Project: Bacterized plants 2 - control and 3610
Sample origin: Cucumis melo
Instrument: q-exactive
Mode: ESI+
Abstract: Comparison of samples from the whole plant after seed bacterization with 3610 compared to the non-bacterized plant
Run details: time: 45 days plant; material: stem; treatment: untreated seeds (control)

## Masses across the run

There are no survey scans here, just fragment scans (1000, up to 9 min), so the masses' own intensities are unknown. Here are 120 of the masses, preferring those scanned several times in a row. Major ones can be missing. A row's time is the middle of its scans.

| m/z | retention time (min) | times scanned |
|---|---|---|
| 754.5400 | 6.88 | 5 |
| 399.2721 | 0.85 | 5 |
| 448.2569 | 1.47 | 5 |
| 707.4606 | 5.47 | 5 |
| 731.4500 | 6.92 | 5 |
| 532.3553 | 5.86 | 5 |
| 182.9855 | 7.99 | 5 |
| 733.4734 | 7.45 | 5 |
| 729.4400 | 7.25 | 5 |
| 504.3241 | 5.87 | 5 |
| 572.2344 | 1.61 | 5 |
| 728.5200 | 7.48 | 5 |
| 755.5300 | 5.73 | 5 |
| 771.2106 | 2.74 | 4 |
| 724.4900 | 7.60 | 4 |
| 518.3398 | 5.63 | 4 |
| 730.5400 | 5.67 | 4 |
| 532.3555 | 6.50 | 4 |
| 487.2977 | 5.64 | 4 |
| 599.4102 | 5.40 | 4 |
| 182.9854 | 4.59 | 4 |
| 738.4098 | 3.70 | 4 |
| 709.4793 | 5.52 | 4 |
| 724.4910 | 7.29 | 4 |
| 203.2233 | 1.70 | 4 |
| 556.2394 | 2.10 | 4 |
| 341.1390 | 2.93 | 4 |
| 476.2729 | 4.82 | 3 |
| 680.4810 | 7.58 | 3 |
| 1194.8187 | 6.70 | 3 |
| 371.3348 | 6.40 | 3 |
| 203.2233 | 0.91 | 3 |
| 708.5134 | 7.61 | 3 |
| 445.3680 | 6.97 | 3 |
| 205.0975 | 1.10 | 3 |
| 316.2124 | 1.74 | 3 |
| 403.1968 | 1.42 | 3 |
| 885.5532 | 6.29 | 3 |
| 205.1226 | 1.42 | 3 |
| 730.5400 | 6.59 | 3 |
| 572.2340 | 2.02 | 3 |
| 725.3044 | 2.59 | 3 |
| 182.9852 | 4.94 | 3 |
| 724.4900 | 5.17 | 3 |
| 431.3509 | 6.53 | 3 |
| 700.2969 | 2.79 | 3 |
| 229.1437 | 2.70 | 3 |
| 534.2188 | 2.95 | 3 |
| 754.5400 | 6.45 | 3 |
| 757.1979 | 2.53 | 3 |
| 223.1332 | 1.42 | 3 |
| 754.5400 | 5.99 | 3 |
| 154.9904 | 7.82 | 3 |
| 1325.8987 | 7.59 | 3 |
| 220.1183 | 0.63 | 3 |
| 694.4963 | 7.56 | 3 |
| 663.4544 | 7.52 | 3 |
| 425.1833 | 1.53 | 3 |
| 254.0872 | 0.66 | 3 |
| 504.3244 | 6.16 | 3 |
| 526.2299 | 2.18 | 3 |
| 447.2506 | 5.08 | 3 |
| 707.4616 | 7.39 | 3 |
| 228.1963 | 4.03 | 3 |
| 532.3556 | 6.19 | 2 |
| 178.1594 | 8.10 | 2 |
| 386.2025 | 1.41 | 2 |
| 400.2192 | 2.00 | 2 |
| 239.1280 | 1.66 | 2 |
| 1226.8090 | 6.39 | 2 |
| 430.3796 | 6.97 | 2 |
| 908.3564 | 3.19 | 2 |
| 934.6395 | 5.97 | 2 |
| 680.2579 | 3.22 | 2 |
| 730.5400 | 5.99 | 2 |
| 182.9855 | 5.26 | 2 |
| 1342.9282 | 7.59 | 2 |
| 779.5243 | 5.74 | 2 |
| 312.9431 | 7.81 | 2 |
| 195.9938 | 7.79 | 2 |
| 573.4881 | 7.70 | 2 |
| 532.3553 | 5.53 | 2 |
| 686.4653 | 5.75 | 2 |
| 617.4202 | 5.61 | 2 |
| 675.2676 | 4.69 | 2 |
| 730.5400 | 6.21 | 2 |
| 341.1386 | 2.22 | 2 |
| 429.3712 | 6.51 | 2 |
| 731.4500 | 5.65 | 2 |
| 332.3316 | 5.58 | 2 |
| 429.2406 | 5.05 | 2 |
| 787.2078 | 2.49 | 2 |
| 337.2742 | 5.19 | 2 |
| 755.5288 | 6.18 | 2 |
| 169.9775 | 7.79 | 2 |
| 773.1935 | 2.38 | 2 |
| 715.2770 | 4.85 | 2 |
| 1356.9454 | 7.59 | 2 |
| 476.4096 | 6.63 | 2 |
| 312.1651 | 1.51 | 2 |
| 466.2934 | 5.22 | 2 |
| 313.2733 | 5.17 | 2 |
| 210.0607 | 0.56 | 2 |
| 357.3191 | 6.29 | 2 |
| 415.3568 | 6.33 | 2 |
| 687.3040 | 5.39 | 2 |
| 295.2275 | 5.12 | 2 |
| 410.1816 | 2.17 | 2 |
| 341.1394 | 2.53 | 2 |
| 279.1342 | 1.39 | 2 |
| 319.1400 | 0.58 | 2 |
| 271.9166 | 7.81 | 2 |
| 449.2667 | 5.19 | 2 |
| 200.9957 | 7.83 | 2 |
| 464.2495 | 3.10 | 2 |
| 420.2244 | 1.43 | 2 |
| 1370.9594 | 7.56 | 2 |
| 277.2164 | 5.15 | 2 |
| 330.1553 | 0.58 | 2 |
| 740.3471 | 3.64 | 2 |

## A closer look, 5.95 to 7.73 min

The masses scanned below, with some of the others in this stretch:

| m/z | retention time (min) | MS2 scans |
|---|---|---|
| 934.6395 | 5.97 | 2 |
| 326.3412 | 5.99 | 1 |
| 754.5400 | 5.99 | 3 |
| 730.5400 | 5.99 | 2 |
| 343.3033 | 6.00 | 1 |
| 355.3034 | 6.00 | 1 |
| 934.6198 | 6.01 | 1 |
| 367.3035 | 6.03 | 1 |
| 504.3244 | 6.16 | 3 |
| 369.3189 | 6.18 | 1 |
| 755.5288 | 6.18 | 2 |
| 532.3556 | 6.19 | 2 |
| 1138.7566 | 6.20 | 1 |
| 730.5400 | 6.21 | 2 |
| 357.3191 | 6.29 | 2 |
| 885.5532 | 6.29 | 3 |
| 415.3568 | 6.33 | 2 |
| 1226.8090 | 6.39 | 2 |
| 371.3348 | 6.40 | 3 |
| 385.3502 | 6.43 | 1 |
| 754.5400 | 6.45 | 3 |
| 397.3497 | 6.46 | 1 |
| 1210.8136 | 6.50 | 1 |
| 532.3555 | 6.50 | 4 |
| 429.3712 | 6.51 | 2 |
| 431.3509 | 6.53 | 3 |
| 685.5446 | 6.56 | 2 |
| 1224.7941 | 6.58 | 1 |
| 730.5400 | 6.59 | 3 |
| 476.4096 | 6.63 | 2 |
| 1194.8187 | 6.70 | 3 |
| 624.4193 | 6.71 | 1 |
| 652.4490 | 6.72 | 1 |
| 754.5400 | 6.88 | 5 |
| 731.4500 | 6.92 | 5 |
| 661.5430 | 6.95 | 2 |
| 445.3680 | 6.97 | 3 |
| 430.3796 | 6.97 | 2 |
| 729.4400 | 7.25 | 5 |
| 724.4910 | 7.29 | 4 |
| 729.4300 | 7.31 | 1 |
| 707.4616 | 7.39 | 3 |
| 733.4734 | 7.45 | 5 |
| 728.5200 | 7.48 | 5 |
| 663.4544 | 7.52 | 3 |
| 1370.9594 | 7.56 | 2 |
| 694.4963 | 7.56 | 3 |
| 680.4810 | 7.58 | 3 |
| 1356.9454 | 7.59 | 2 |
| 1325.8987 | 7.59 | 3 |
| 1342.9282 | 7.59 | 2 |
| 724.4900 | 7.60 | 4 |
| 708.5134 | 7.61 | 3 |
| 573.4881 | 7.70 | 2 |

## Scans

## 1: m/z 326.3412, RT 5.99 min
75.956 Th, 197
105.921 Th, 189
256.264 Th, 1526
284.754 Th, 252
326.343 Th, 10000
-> Tentatively amylamine-C16:0, CCCCCCCCCCCCCCCC(=O)NCCCCC or a related isomer (C21H43NO, [M+H]+). Estimated probability 0.64.
Fragment ions:
- 326.343 C21H44NO+ precursor
- 256.264 C16H34NO+

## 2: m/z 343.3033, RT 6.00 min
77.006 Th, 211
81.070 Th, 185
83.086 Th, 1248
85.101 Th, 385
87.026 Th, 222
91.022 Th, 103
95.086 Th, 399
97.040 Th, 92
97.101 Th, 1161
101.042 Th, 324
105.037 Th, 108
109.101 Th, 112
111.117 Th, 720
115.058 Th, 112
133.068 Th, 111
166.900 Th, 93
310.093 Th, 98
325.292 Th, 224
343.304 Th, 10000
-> Neutral losses: H2O to 325.292. Tentative formulas, best first: C21H43OS+ 0.90. If right, neutral C21H42OS, [M+H]+. Under C21H43OS+: assigned ions: 325.292 C21H41S+, 133.068 C6H13OS+, 115.058 C6H11S+, 111.117 C8H15+, 109.101 C8H13+, 105.037 C4H9OS+, 101.042 C5H9S+, 97.101 C7H13+, 95.086 C7H11+, 91.022 C3H7OS+, 87.026 C4H7S+, 85.101 C6H13+, 83.086 C6H11+, 81.070 C6H9+, 77.006 C2H5OS+.

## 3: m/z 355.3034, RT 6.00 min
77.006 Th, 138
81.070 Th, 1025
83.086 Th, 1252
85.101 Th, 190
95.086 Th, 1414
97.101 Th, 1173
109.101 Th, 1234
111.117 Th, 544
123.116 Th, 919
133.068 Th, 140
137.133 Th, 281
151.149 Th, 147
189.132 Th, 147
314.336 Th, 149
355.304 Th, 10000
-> By mass alone: 151.149 C11H19+, 137.133 C10H17+, 123.116 C9H15+, 111.117 C8H15+, 109.101 C8H13+, 97.101 C7H13+, 95.086 C7H11+, 85.101 C6H13+, 83.086 C6H11+, 81.070 C6H9+. Tentative formulas, best first: C22H43OS+ 0.34.

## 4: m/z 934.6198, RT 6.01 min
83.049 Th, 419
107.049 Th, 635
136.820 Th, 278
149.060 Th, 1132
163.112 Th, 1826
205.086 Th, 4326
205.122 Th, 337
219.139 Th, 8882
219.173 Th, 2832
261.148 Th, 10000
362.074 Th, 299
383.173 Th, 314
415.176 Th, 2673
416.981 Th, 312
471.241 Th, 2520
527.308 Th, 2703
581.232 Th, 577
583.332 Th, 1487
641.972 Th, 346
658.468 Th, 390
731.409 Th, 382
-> By mass alone: 163.112 C11H15O+, 107.049 C7H7O+.

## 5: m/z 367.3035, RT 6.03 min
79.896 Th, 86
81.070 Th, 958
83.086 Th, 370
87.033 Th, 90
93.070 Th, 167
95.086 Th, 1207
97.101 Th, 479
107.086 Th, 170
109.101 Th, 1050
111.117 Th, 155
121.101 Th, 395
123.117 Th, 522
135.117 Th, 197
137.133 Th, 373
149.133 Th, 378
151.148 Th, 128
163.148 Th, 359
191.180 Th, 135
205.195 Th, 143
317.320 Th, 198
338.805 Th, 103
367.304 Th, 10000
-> By mass alone: 163.148 C12H19+, 151.148 C11H19+, 149.133 C11H17+, 137.133 C10H17+, 135.117 C10H15+, 123.117 C9H15+, 121.101 C9H13+, 111.117 C8H15+, 109.101 C8H13+, 107.086 C8H11+, 97.101 C7H13+, 95.086 C7H11+, 93.070 C7H9+, 83.086 C6H11+, 81.070 C6H9+. Tentative formulas, best first: C23H43OS+ 0.45.

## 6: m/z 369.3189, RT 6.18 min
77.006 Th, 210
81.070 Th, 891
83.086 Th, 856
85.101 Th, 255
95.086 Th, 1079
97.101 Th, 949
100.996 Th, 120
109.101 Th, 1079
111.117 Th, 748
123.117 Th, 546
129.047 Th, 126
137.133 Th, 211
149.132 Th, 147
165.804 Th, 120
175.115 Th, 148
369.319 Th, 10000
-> Tentative formulas, best first: C23H45OS+ 0.81. Under C23H45OS+: fragments: 175.115 C9H19OS+, 149.132 C11H17+, 137.133 C10H17+, 123.117 C9H15+, 111.117 C8H15+, 109.101 C8H13+, 97.101 C7H13+, 95.086 C7H11+, 85.101 C6H13+, 83.086 C6H11+, 81.070 C6H9+, 77.006 C2H5OS+.

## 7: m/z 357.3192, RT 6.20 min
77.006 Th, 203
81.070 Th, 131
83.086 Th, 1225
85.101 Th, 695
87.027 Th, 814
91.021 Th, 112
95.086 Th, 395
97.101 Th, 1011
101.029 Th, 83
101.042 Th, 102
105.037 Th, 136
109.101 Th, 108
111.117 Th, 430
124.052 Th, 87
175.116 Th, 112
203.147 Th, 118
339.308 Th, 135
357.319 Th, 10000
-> Tentative composition C22H45OS+. Estimated probability 0.59.
Fragment ions:
- 357.319 C22H45OS+ precursor
- 339.308 C22H43S+
- 203.147 C11H23OS+
- 175.116 C9H19OS+
- 111.117 C8H15+
- 109.101 C8H13+
- 105.037 C4H9OS+
- 101.042 C5H9S+
- 97.101 C7H13+
- 95.086 C7H11+
- 91.021 C3H7OS+
- 87.027 C4H7S+
- 85.101 C6H13+
- 83.086 C6H11+
- 81.070 C6H9+
- 77.006 C2H5OS+

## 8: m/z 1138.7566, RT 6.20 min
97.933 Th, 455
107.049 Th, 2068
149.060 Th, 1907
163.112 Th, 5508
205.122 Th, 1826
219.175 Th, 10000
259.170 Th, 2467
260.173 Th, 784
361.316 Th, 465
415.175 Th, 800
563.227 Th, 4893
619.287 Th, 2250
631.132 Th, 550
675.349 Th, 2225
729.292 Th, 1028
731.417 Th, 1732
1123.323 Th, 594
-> By mass alone: 163.112 C11H15O+, 107.049 C7H7O+.

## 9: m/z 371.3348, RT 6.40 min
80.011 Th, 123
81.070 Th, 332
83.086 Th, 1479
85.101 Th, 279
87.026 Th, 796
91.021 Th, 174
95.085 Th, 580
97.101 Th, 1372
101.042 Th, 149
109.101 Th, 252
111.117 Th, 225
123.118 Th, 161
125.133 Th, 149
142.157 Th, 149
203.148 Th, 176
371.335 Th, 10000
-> Tentative composition C23H47OS+. Estimated probability 0.59.
Fragment ions:
- 371.335 C23H47OS+ precursor
- 125.133 C9H17+
- 123.118 C9H15+
- 111.117 C8H15+
- 109.101 C8H13+
- 101.042 C5H9S+
- 97.101 C7H13+
- 95.085 C7H11+
- 91.021 C3H7OS+
- 87.026 C4H7S+
- 85.101 C6H13+
- 83.086 C6H11+
- 81.070 C6H9+

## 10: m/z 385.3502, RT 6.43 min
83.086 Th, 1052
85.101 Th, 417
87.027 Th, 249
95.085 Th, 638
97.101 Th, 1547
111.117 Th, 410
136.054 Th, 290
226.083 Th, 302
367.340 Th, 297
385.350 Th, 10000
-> Tentative composition C24H49OS+. Estimated probability 0.73.
Fragment ions:
- 385.350 C24H49OS+ precursor
- 367.340 C24H47S+
- 111.117 C8H15+
- 97.101 C7H13+
- 95.085 C7H11+
- 87.027 C4H7S+
- 85.101 C6H13+
- 83.086 C6H11+

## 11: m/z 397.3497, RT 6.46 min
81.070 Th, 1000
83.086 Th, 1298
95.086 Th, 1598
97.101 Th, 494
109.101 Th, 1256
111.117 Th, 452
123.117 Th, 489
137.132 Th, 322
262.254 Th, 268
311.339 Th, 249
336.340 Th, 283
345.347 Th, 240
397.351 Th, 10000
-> By mass alone: 137.132 C10H17+, 123.117 C9H15+, 111.117 C8H15+, 109.101 C8H13+, 97.101 C7H13+, 95.086 C7H11+, 83.086 C6H11+, 81.070 C6H9+. Tentative formulas, best first: C25H49OS+ 0.12.

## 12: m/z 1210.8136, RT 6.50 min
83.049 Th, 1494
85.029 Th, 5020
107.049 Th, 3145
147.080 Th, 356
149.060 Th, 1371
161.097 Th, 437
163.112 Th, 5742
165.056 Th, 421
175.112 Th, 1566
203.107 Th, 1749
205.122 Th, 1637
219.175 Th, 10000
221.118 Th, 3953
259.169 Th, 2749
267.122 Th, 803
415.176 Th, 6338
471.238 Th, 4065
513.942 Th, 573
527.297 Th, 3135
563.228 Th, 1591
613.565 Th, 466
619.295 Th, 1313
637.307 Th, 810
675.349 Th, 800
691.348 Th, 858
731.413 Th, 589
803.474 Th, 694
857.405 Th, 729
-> By mass alone: 163.112 C11H15O+, 107.049 C7H7O+, 85.029 C4H5O2+, 83.049 C5H7O+.

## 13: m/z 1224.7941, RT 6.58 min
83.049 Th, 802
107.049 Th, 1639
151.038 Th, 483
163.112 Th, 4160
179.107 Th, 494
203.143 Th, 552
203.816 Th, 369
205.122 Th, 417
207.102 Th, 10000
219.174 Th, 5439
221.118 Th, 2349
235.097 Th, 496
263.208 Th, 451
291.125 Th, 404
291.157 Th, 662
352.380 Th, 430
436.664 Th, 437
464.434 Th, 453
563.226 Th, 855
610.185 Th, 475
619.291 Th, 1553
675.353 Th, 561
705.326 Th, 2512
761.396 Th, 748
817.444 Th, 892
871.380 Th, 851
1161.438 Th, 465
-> By mass alone: 163.112 C11H15O+, 107.049 C7H7O+, 83.049 C5H7O+.

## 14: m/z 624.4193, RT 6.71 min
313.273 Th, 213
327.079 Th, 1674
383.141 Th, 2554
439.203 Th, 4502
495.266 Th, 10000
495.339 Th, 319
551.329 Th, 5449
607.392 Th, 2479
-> Tentative composition C38H59NO4P+. Estimated probability 0.64.
Ranked candidates for C38H55O4P [M+NH4]+:
- CC(C)(C)c1ccc(OP(=O)(Oc2ccc(C(C)(C)C)cc2C(C)(C)C)Oc2ccc(C(C)(C)C)cc2C(C)(C)C)cc1 (in silico) 17%
- none of these 83%
Fragment ions:
- 607.392 C38H56O4P+
- 551.329 C34H48O4P+
- 495.266 C30H40O4P+
- 439.203 C26H32O4P+
- 383.141 C22H24O4P+
- 327.079 C18H16O4P+

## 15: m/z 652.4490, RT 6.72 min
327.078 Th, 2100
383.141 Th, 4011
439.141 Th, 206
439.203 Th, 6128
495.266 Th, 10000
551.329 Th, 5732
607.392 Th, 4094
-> Neutral losses: C2H7N to 607.392. Tentative formulas, best first: C40H63NO4P+ 0.26.

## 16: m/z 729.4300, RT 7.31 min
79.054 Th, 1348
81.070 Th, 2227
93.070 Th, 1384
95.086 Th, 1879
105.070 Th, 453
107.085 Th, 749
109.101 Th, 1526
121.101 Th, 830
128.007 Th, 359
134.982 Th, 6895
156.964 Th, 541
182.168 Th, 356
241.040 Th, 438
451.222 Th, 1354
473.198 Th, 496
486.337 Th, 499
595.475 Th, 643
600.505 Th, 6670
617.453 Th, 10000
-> By mass alone: 121.101 C9H13+, 109.101 C8H13+, 107.085 C8H11+, 95.086 C7H11+, 93.070 C7H9+, 81.070 C6H9+, 79.054 C6H7+.

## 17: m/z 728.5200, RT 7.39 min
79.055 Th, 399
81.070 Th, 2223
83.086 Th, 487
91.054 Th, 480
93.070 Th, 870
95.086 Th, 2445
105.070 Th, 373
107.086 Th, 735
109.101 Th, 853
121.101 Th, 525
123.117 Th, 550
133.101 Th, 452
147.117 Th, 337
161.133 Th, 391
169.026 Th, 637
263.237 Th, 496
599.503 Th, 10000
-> Likely CCCCCC=CCC=CCCCCCCCC(=O)OCC(COP(=O)(O)OC)OC(=O)CCCCCCCC=CCC=CCCCCC or a close isomer (C40H71O8P, [M+NH4]+). Estimated probability 0.74. Class: Glycerophospholipids.
Fragment ions:
- 599.503 C39H67O4+
- 263.237 C18H31O+
- 169.026 C4H10O5P+
- 133.101 C10H13+
- 123.117 C9H15+
- 121.101 C9H13+
- 109.101 C8H13+
- 107.086 C8H11+
- 95.086 C7H11+
- 93.070 C7H9+
- 91.054 C7H7+
- 83.086 C6H11+
- 81.070 C6H9+

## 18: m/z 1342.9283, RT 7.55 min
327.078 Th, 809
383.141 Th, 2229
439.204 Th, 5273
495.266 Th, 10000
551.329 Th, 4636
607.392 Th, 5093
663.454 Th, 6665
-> [2M+NH4]+ of C42H63O4P; best candidate, uncertain: Tris(2,4-di-tert-butylphenyl)phosphate, CC(C)(C)c1ccc(OP(=O)(Oc2ccc(C(C)(C)C)cc2C(C)(C)C)Oc2ccc(C(C)(C)C)cc2C(C)(C)C)c(C(C)(C)C)c1. Another ion of the same compound would help confirm this. Estimated probability 0.63.
Fragment ions:
- 495.266 C30H40O4P+
- 439.204 C26H32O4P+
- 383.141 C22H24O4P+
- 327.078 C18H16O4P+

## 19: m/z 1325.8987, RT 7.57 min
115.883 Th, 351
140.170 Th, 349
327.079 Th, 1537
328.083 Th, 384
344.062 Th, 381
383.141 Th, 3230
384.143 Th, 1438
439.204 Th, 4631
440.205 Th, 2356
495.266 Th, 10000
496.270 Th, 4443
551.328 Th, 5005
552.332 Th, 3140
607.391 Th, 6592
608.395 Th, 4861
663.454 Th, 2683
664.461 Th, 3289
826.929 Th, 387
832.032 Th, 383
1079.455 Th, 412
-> Comes out with scan 18, and the two masses fit one molecule, C42H63O4P, as [2M+NH4]+ there and [2M+H]+ here. The ion is then C84H127O8P2+.

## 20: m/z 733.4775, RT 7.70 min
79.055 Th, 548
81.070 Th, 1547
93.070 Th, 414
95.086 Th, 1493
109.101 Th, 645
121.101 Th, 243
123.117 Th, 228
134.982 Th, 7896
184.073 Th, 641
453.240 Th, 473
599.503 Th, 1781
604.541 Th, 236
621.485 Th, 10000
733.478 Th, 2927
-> This mass peaks at the same time as that of scan 17, and together they fit one molecule, C40H71O8P, as [M+NH4]+ there and [M+Na]+ here. Tentatively CCCCCC=CCC=CCCCCCCCC(=O)OCC(COP(=O)(O)OC)OC(=O)CCCCCCCC=CCC=CCCCCC or a related isomer (C40H71O8P, [M+Na]+). Estimated probability 0.62.
Fragment ions:
- 733.478 C40H71NaO8P+ precursor
- 453.240 C24H38O6P+
- 134.982 CH5NaO4P+
- 109.101 C8H13+
- 95.086 C7H11+
- 93.070 C7H9+
- 81.070 C6H9+
- 79.055 C6H7+

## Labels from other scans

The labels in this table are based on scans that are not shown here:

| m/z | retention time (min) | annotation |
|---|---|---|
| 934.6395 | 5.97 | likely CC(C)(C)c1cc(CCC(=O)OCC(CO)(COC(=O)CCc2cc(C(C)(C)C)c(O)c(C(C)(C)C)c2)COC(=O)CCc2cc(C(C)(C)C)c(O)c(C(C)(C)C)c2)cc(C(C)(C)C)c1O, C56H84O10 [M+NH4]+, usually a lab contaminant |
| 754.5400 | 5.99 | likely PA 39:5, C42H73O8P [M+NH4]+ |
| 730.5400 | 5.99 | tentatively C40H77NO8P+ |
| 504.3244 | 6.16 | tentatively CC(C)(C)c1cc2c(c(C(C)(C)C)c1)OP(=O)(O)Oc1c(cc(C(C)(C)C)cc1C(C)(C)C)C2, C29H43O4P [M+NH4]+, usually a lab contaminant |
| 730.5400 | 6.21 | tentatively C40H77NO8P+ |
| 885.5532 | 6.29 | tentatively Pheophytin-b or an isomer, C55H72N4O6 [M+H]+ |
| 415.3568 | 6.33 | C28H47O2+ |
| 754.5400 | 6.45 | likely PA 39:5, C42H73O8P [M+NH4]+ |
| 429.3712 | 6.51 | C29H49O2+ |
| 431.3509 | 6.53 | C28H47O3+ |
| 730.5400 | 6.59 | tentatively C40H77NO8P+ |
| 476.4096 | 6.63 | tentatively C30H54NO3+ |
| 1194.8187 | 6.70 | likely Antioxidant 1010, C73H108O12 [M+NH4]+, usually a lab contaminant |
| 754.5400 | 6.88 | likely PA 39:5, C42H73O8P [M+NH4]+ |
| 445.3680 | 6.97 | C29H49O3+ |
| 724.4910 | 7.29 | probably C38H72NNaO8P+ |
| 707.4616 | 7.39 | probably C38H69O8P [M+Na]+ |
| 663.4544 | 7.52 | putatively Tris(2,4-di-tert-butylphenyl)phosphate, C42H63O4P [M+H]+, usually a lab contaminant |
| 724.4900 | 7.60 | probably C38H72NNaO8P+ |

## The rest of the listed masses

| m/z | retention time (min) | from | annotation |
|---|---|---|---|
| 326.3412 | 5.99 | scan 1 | tentatively amylamine-C16:0 or an isomer, C21H43NO [M+H]+, usually a lab contaminant |
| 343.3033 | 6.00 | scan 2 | unknown |
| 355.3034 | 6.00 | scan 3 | unknown |
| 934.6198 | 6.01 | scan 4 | unknown |
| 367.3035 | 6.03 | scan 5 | unknown |
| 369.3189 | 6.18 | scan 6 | unknown |
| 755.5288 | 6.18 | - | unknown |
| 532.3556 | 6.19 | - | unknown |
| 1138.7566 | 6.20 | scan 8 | unknown |
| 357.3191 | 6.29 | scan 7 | tentatively C22H45OS+ |
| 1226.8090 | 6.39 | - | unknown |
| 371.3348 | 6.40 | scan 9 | tentatively C23H47OS+ |
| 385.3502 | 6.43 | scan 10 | tentatively C24H49OS+ |
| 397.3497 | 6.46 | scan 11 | unknown |
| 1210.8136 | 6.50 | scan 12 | unknown |
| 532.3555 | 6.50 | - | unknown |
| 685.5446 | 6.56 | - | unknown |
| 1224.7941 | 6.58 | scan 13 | unknown |
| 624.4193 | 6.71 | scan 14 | tentatively C38H59NO4P+ |
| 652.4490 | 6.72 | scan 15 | unknown |
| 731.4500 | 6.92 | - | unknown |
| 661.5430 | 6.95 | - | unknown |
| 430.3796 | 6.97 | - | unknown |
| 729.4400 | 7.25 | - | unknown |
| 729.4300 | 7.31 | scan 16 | unknown |
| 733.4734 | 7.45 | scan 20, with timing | probably [M+Na]+ of the molecule that gives 728.5200 (C40H71O8P) |
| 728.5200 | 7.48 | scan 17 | likely CCCCCC=CCC=CCCCCCCCC(=O)OCC(COP(=O)(O)OC)OC(=O)CCCCCCCC=CCC=CCCCCC or an isomer, C40H71O8P [M+NH4]+ |
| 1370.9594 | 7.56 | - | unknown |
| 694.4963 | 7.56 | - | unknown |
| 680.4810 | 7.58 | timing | probably [M+NH4]+ of the molecule that gives 663.4544 (putatively Tris(2,4-di-tert-butylphenyl)phosphate), usually a lab contaminant |
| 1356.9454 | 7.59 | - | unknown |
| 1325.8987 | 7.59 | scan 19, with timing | probably [2M+H]+ of the molecule that gives 663.4544 (putatively Tris(2,4-di-tert-butylphenyl)phosphate), usually a lab contaminant |
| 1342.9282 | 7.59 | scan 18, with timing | probably [2M+NH4]+ of the molecule that gives 663.4544 (putatively Tris(2,4-di-tert-butylphenyl)phosphate), usually a lab contaminant |
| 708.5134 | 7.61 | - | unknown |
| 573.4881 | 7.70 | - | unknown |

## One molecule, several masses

- At 7.48 min, 2 masses probably come from one molecule, likely CCCCCC=CCC=CCCCCCCCC(=O)OCC(COP(=O)(O)OC)OC(=O)CCCCCCCC=CCC=CCCCCC or an isomer (C40H71O8P): 728.5200 [M+NH4]+ and 733.4734 [M+Na]+.
- At 7.52 min, 4 masses probably come from one molecule, putatively Tris(2,4-di-tert-butylphenyl)phosphate (C42H63O4P), usually a lab contaminant: 663.4544 [M+H]+, 680.4810 [M+NH4]+, 1325.8987 [2M+H]+ and 1342.9282 [2M+NH4]+.